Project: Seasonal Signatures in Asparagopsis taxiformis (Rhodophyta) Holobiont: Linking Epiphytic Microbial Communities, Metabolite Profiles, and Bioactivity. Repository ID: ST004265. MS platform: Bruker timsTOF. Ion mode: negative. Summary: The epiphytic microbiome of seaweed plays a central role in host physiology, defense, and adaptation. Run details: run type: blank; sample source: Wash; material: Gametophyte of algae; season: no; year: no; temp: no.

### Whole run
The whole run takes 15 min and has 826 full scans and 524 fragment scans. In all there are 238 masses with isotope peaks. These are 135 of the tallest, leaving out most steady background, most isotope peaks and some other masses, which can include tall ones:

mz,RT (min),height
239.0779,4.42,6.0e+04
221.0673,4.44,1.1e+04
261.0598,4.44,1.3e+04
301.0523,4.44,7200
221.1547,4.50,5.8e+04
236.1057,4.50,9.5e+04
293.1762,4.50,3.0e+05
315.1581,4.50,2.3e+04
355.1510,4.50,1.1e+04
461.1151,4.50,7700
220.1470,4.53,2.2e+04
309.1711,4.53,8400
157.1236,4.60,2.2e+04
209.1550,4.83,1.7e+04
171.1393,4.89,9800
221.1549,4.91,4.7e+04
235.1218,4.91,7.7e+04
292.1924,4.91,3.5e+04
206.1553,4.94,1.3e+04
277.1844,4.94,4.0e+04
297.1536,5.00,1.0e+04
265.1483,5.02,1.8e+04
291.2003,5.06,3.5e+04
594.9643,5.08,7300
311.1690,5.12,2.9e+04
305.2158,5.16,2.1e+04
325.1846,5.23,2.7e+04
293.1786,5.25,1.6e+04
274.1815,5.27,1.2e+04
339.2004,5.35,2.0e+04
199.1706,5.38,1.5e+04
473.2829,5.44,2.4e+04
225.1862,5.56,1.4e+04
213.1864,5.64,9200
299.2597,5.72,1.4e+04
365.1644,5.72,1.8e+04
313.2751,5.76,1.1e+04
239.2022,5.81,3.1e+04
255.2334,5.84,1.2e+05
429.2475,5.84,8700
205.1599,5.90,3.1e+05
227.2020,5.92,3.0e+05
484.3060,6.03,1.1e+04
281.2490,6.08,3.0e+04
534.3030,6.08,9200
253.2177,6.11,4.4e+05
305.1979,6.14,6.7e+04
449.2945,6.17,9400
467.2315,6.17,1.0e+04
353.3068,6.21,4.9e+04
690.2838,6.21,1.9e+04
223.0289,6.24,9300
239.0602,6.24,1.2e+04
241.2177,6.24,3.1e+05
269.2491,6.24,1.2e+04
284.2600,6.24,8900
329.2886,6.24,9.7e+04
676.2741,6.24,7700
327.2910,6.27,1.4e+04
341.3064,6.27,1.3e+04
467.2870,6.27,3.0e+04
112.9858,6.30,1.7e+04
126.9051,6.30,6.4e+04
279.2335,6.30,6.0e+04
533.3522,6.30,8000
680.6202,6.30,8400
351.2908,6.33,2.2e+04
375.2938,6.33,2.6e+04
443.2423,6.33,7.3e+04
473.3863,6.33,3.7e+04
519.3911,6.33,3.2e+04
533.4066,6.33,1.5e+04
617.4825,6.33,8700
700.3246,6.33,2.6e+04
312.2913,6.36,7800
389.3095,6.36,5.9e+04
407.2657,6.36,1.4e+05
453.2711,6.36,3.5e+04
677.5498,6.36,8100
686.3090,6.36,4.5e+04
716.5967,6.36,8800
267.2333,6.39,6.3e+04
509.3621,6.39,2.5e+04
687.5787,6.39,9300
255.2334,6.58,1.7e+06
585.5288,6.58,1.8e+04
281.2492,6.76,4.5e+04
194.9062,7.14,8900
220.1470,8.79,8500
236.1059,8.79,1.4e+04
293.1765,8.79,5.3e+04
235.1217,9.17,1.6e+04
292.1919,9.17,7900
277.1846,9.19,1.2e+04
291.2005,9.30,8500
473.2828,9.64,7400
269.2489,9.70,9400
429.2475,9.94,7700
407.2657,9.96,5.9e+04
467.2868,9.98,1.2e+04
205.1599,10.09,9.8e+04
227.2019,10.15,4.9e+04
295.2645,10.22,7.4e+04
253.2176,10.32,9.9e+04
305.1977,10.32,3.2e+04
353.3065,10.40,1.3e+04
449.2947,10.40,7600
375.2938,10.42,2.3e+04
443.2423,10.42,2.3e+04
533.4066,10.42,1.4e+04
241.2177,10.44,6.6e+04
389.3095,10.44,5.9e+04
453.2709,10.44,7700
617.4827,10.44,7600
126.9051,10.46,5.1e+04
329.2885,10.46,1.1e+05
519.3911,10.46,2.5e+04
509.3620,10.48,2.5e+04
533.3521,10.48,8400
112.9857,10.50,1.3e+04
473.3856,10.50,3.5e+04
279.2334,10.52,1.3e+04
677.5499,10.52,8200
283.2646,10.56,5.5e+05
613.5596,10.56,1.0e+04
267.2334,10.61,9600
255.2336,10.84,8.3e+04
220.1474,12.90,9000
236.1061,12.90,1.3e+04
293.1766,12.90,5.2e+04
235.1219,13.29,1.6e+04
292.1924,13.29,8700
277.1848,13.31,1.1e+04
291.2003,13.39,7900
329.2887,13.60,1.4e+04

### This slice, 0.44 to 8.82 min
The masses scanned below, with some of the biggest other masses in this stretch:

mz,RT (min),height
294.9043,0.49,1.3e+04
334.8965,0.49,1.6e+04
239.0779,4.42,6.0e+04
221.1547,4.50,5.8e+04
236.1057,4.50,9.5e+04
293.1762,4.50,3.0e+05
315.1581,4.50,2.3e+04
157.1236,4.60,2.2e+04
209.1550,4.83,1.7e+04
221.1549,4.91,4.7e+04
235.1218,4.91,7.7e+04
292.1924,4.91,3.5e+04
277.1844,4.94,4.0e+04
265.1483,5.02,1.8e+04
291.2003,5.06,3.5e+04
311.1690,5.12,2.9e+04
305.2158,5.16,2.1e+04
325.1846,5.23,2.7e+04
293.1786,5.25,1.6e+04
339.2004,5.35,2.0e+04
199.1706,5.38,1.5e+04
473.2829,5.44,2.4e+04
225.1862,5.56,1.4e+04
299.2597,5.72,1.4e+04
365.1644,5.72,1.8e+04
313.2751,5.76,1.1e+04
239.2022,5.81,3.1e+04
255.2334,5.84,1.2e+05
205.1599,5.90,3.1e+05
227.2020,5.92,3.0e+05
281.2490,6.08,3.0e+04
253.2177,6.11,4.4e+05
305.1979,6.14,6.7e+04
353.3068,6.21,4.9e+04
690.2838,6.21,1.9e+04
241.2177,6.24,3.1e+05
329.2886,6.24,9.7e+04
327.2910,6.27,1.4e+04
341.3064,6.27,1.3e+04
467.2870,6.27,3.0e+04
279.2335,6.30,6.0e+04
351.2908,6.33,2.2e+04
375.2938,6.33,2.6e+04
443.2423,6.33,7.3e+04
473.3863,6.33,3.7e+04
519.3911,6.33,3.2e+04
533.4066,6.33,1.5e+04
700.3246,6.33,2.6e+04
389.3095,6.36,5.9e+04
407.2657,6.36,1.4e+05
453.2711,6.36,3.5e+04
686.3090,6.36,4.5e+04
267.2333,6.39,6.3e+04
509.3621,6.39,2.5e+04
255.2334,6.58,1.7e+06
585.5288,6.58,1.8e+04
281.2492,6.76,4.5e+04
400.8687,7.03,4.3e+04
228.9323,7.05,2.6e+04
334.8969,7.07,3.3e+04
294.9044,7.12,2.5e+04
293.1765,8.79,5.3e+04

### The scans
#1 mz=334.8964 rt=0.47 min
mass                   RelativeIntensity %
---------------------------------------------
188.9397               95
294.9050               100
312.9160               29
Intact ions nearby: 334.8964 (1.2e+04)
Reads as inorganic or metal-containing ion. (p = 0.80)

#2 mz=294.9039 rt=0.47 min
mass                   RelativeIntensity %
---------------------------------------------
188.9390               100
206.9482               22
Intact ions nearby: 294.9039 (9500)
Reads as inorganic or metal-containing ion. (p = 0.80)

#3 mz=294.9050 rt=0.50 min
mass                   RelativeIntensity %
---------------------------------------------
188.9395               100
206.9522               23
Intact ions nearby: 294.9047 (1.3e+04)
Reads as inorganic or metal-containing ion. (p = 0.80)

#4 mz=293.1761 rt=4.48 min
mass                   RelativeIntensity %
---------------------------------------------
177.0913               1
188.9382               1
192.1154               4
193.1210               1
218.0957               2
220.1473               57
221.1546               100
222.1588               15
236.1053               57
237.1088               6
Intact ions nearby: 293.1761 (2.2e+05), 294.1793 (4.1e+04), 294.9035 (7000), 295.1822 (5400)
[M-H]- of C17H26O4; a weak lead is CC(C)(C)C1=CC(O)(CCC(=O)O)C=C(C(C)(C)C)C1=O or something close to it. (p = 0.51).
Chance of each structure for C17H26O4 [M-H]-:
CC(C)(C)C1=CC(O)(CCC(=O)O)C=C(C(C)(C)C)C1=O (34%)
2-(3,5-ditert-butyl-4-hydroxyphenoxy)propanoic acid, CC(Oc1cc(C(C)(C)C)c(O)c(C(C)(C)C)c1)C(=O)O (10%)
none of these (56%)

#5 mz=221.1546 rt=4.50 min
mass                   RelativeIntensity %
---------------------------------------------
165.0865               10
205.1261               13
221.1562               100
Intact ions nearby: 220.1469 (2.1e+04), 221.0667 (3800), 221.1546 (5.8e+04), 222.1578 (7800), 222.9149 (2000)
Appears at about the same time as scan 4, which has this ion among its fragments, so it may be a piece broken off in the ion source. Without that clue: Ion formula C14H21O2-; adduct and structure open. May be an in-source fragment.

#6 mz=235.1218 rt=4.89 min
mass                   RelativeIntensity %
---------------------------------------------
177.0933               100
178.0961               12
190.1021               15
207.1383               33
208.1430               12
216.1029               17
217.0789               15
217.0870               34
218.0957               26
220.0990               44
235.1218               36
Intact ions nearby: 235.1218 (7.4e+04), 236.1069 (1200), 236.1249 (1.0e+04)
Mass differences fit NH3 to 218.0957. Formula candidates: C10H20ClN2O2- 0.12. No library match.

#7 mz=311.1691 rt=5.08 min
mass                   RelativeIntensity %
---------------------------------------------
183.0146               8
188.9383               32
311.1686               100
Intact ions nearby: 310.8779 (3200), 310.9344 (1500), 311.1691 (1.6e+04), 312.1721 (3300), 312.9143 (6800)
Best ion formula, uncertain: C17H27O3S-. This scan alone may not settle the call.

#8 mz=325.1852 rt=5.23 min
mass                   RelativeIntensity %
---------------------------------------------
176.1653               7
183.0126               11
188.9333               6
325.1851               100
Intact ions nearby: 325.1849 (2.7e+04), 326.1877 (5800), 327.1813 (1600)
Best ion formula, uncertain: C18H29O3S-.

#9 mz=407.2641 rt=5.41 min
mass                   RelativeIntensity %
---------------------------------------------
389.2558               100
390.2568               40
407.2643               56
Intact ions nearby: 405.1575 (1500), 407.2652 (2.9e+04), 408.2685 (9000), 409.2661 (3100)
Best ion formula, uncertain: C20H39O8-. This scan alone may not settle the call. (p = 0.80)

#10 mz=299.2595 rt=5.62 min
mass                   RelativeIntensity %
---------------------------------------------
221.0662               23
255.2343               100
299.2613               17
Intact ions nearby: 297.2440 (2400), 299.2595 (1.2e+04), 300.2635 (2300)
Ion formula C18H35O3-; adduct and structure open. This scan alone may not settle the call.

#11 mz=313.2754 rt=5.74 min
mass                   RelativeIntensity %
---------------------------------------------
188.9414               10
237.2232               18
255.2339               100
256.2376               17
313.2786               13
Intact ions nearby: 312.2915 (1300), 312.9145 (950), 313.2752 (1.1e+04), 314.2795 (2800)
Fragments: 255.2339 C16H31O2-, 237.2232 C16H29O-. A weak lead: FA 19:0;O, C19H38O3, [M-H]-. (p = 0.50)

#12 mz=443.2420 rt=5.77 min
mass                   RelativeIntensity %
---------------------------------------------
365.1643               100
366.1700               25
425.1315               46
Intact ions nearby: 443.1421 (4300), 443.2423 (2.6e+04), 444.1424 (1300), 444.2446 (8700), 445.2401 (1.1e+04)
This mass peaks at the same time as that of scan 9, and together they fit one molecule, C20H40O8, as [M-H]- there and [M+Cl]- here. The ion is then C20H40ClO8-.

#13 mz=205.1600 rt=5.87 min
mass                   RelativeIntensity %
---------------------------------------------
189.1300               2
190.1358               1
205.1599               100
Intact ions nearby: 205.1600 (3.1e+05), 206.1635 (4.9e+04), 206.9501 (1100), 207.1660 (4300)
Ion formula C14H21O-; adduct and structure open. This scan alone may not settle the call.

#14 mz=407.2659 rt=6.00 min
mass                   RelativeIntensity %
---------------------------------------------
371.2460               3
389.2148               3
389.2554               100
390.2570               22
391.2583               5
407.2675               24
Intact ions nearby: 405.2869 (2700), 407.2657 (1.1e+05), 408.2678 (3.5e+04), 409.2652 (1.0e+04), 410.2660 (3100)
Mass differences fit H2O to 389.2554. Best ion formula, uncertain: C20H39O8-. This scan alone may not settle the call. (p = 0.79)

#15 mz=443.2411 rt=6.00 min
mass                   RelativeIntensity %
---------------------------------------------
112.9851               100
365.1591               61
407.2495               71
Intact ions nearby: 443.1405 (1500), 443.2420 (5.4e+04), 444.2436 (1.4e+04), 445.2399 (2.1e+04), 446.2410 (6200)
This mass peaks at the same time as that of scan 9, and together they fit one molecule, C20H40O8, as [M-H]- there and [M+Cl]- here. So this ion is probably C20H40ClO8-.

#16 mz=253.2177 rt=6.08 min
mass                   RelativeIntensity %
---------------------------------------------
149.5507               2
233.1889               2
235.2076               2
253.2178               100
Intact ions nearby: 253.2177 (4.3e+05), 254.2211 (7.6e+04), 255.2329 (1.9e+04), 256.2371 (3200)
Mass differences fit H2O to 235.2076. Likely formula C16H30O2 ([M-H]-, ion C16H29O2-).

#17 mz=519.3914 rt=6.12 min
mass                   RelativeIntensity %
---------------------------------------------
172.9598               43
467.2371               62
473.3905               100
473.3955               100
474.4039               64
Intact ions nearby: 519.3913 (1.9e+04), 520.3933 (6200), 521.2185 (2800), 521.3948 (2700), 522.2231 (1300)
Best ion formula, uncertain: C28H55O8-. This scan alone may not settle the call. Some main peaks are unassigned, so the spectrum may be mixed.

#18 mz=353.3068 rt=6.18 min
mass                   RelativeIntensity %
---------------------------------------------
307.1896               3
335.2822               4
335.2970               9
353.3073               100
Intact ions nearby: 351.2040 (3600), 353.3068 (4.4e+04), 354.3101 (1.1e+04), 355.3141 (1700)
Mass differences fit H2O to 335.2970. Likely formula C22H42O3 ([M-H]-, ion C22H41O3-). (p = 0.70)

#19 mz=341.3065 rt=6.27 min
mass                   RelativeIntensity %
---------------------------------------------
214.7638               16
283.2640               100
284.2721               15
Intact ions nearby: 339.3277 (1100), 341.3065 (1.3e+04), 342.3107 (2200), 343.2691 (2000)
Likely formula C21H42O3 ([M-H]-, ion C21H41O3-). (p = 0.90).
Chance of each structure for C21H42O3 [M-H]-:
Propylene glycol monostearate, CCCCCCCCCCCCCCCCCC(=O)OCC(C)O (37%)
none of these (63%)

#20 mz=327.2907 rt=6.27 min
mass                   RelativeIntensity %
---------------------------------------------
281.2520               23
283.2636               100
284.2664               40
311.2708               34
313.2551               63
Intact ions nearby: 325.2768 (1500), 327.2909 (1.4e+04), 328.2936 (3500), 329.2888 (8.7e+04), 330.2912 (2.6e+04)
Likely formula C20H40O3 ([M-H]-, ion C20H39O3-). Some main peaks are unassigned, so the spectrum may be mixed.

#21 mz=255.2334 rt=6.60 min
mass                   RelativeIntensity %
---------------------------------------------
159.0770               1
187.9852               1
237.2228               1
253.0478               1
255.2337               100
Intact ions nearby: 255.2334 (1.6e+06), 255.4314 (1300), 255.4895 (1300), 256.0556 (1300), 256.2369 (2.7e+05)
Mass differences fit H2O to 237.2228. Ion formula C16H31O2-; adduct and structure open.

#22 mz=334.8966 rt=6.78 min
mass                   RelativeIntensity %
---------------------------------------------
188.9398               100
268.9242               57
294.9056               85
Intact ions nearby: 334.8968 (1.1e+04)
Reads as inorganic or metal-containing ion. (p = 0.80)

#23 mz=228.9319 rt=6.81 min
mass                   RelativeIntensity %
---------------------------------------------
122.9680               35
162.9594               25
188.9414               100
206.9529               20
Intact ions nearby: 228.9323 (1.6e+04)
Reads as inorganic or metal-containing ion. This scan alone may not settle the call. (p = 0.78)

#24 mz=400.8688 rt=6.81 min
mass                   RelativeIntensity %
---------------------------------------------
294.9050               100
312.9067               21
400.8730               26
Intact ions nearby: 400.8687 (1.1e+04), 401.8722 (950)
Reads as inorganic or metal-containing ion. This scan alone may not settle the call. (p = 0.78)

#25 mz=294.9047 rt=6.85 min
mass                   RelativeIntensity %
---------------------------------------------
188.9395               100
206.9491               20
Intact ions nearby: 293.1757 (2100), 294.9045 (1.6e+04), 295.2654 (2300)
Reads as inorganic or metal-containing ion. (p = 0.80)

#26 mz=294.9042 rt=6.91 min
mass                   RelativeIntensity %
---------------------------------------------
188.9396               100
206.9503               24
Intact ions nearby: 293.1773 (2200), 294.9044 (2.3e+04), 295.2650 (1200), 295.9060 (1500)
Reads as inorganic or metal-containing ion. (p = 0.80)

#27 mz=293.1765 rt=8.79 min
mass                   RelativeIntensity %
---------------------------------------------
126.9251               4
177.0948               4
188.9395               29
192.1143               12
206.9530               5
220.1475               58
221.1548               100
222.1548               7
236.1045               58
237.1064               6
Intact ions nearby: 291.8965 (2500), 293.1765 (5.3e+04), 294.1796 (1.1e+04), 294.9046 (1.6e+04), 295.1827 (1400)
[M-H]- of C17H26O4; a weak lead is CC(C)(C)C1=CC(O)(CCC(=O)O)C=C(C(C)(C)C)C1=O or something close to it. (p = 0.51).
Chance of each structure for C17H26O4 [M-H]-:
CC(C)(C)C1=CC(O)(CCC(=O)O)C=C(C(C)(C)C)C1=O (33%)
2-(3,5-ditert-butyl-4-hydroxyphenoxy)propanoic acid, CC(Oc1cc(C(C)(C)C)c(O)c(C(C)(C)C)c1)C(=O)O (10%)
none of these (57%)

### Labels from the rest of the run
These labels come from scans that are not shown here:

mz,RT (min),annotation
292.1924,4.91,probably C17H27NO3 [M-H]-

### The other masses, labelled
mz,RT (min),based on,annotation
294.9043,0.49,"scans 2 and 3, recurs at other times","probably an inorganic or metal-containing ion (perhaps background, or a peak's tail)"
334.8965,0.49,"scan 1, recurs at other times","probably an inorganic or metal-containing ion (perhaps background, or a peak's tail)"
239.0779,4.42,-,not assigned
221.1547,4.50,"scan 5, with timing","C14H21O2-, probably an in-source fragment of the molecule that gives 293.1762 (tentatively CC(C)(C)C1=CC(O)(CCC(=O)O)C=C(C(C)(C)C)C1=O or an isomer), usually a lab contaminant"
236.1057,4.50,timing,"probably an in-source fragment of the molecule that gives 293.1762 (tentatively CC(C)(C)C1=CC(O)(CCC(=O)O)C=C(C(C)(C)C)C1=O or an isomer), usually a lab contaminant"
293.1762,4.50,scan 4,"tentatively CC(C)(C)C1=CC(O)(CCC(=O)O)C=C(C(C)(C)C)C1=O or an isomer, C17H26O4 [M-H]-, usually a lab contaminant"
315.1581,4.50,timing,"probably [M+Na-2H]- of the molecule that gives 293.1762 (tentatively CC(C)(C)C1=CC(O)(CCC(=O)O)C=C(C(C)(C)C)C1=O or an isomer), usually a lab contaminant"
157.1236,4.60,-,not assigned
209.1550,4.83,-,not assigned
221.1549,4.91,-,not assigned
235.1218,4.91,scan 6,not assigned
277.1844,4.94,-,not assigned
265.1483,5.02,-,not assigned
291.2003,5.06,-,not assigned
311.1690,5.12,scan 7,tentatively C17H27O3S-
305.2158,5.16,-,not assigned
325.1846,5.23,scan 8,tentatively C18H29O3S-
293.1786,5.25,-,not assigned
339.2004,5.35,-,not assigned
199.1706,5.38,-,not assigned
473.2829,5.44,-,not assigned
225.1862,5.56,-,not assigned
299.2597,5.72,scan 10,probably C18H35O3-
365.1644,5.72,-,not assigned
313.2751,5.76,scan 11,"tentatively FA 19:0;O, C19H38O3 [M-H]-"
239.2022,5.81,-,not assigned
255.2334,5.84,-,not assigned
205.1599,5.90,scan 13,probably C14H21O-
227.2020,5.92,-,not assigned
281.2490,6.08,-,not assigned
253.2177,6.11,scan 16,probably C16H30O2 [M-H]-
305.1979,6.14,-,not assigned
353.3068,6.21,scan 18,probably C22H42O3 [M-H]-
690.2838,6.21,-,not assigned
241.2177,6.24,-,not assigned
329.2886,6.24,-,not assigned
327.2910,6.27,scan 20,probably C20H40O3 [M-H]- (the spectrum may be mixed)
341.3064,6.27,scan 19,probably C21H42O3 [M-H]-
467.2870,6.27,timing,probably [M+CH3COO]- of the molecule that gives 407.2657 (tentatively C20H40O8)
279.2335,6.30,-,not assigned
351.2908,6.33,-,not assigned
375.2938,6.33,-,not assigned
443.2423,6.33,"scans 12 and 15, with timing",probably [M+Cl]- of the molecule that gives 407.2657 (tentatively C20H40O8)
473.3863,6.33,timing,probably [M-H]- of the molecule that gives 519.3911 (tentatively C27H54O6)
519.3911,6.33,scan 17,"tentatively C28H55O8- (the spectrum may be mixed), which with 473.3863, 533.4066 and 509.3621 fits [M+HCOO]- of C27H54O6"
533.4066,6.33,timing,probably [M+CH3COO]- of the molecule that gives 519.3911 (tentatively C27H54O6)
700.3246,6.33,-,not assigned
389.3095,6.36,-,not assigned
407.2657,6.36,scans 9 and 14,"tentatively C20H39O8-, which with 453.2711, 467.2870 and 443.2423 fits [M-H]- of C20H40O8"
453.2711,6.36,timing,probably [M+HCOO]- of the molecule that gives 407.2657 (tentatively C20H40O8)
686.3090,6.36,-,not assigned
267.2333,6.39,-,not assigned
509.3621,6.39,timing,probably [M+Cl]- of the molecule that gives 519.3911 (tentatively C27H54O6)
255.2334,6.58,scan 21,probably C16H31O2-
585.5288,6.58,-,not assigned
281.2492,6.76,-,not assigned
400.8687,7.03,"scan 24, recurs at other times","probably an inorganic or metal-containing ion (perhaps background, or a peak's tail)"
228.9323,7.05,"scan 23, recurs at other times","probably an inorganic or metal-containing ion (perhaps background, or a peak's tail)"
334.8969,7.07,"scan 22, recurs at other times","probably an inorganic or metal-containing ion (perhaps background, or a peak's tail)"
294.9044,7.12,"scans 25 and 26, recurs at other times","probably an inorganic or metal-containing ion (perhaps background, or a peak's tail)"
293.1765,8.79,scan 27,"tentatively CC(C)(C)C1=CC(O)(CCC(=O)O)C=C(C(C)(C)C)C1=O or an isomer, C17H26O4 [M-H]-, usually a lab contaminant"

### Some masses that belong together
- At 4.50 min, 4 masses probably come from one molecule, tentatively CC(C)(C)C1=CC(O)(CCC(=O)O)C=C(C(C)(C)C)C1=O or an isomer (C17H26O4), usually a lab contaminant: 293.1762 [M-H]-, 315.1581 [M+Na-2H]-, 221.1547 fragment and 236.1057 fragment.
- At 6.33 min, 4 masses probably come from one molecule, C27H54O6: 519.3911 [M+HCOO]-, 473.3863 [M-H]-, 533.4066 [M+CH3COO]- and 509.3621 [M+Cl]-.
- At 6.36 min, 4 masses probably come from one molecule, C20H40O8: 407.2657 [M-H]-, 453.2711 [M+HCOO]-, 467.2870 [M+CH3COO]- and 443.2423 [M+Cl]-.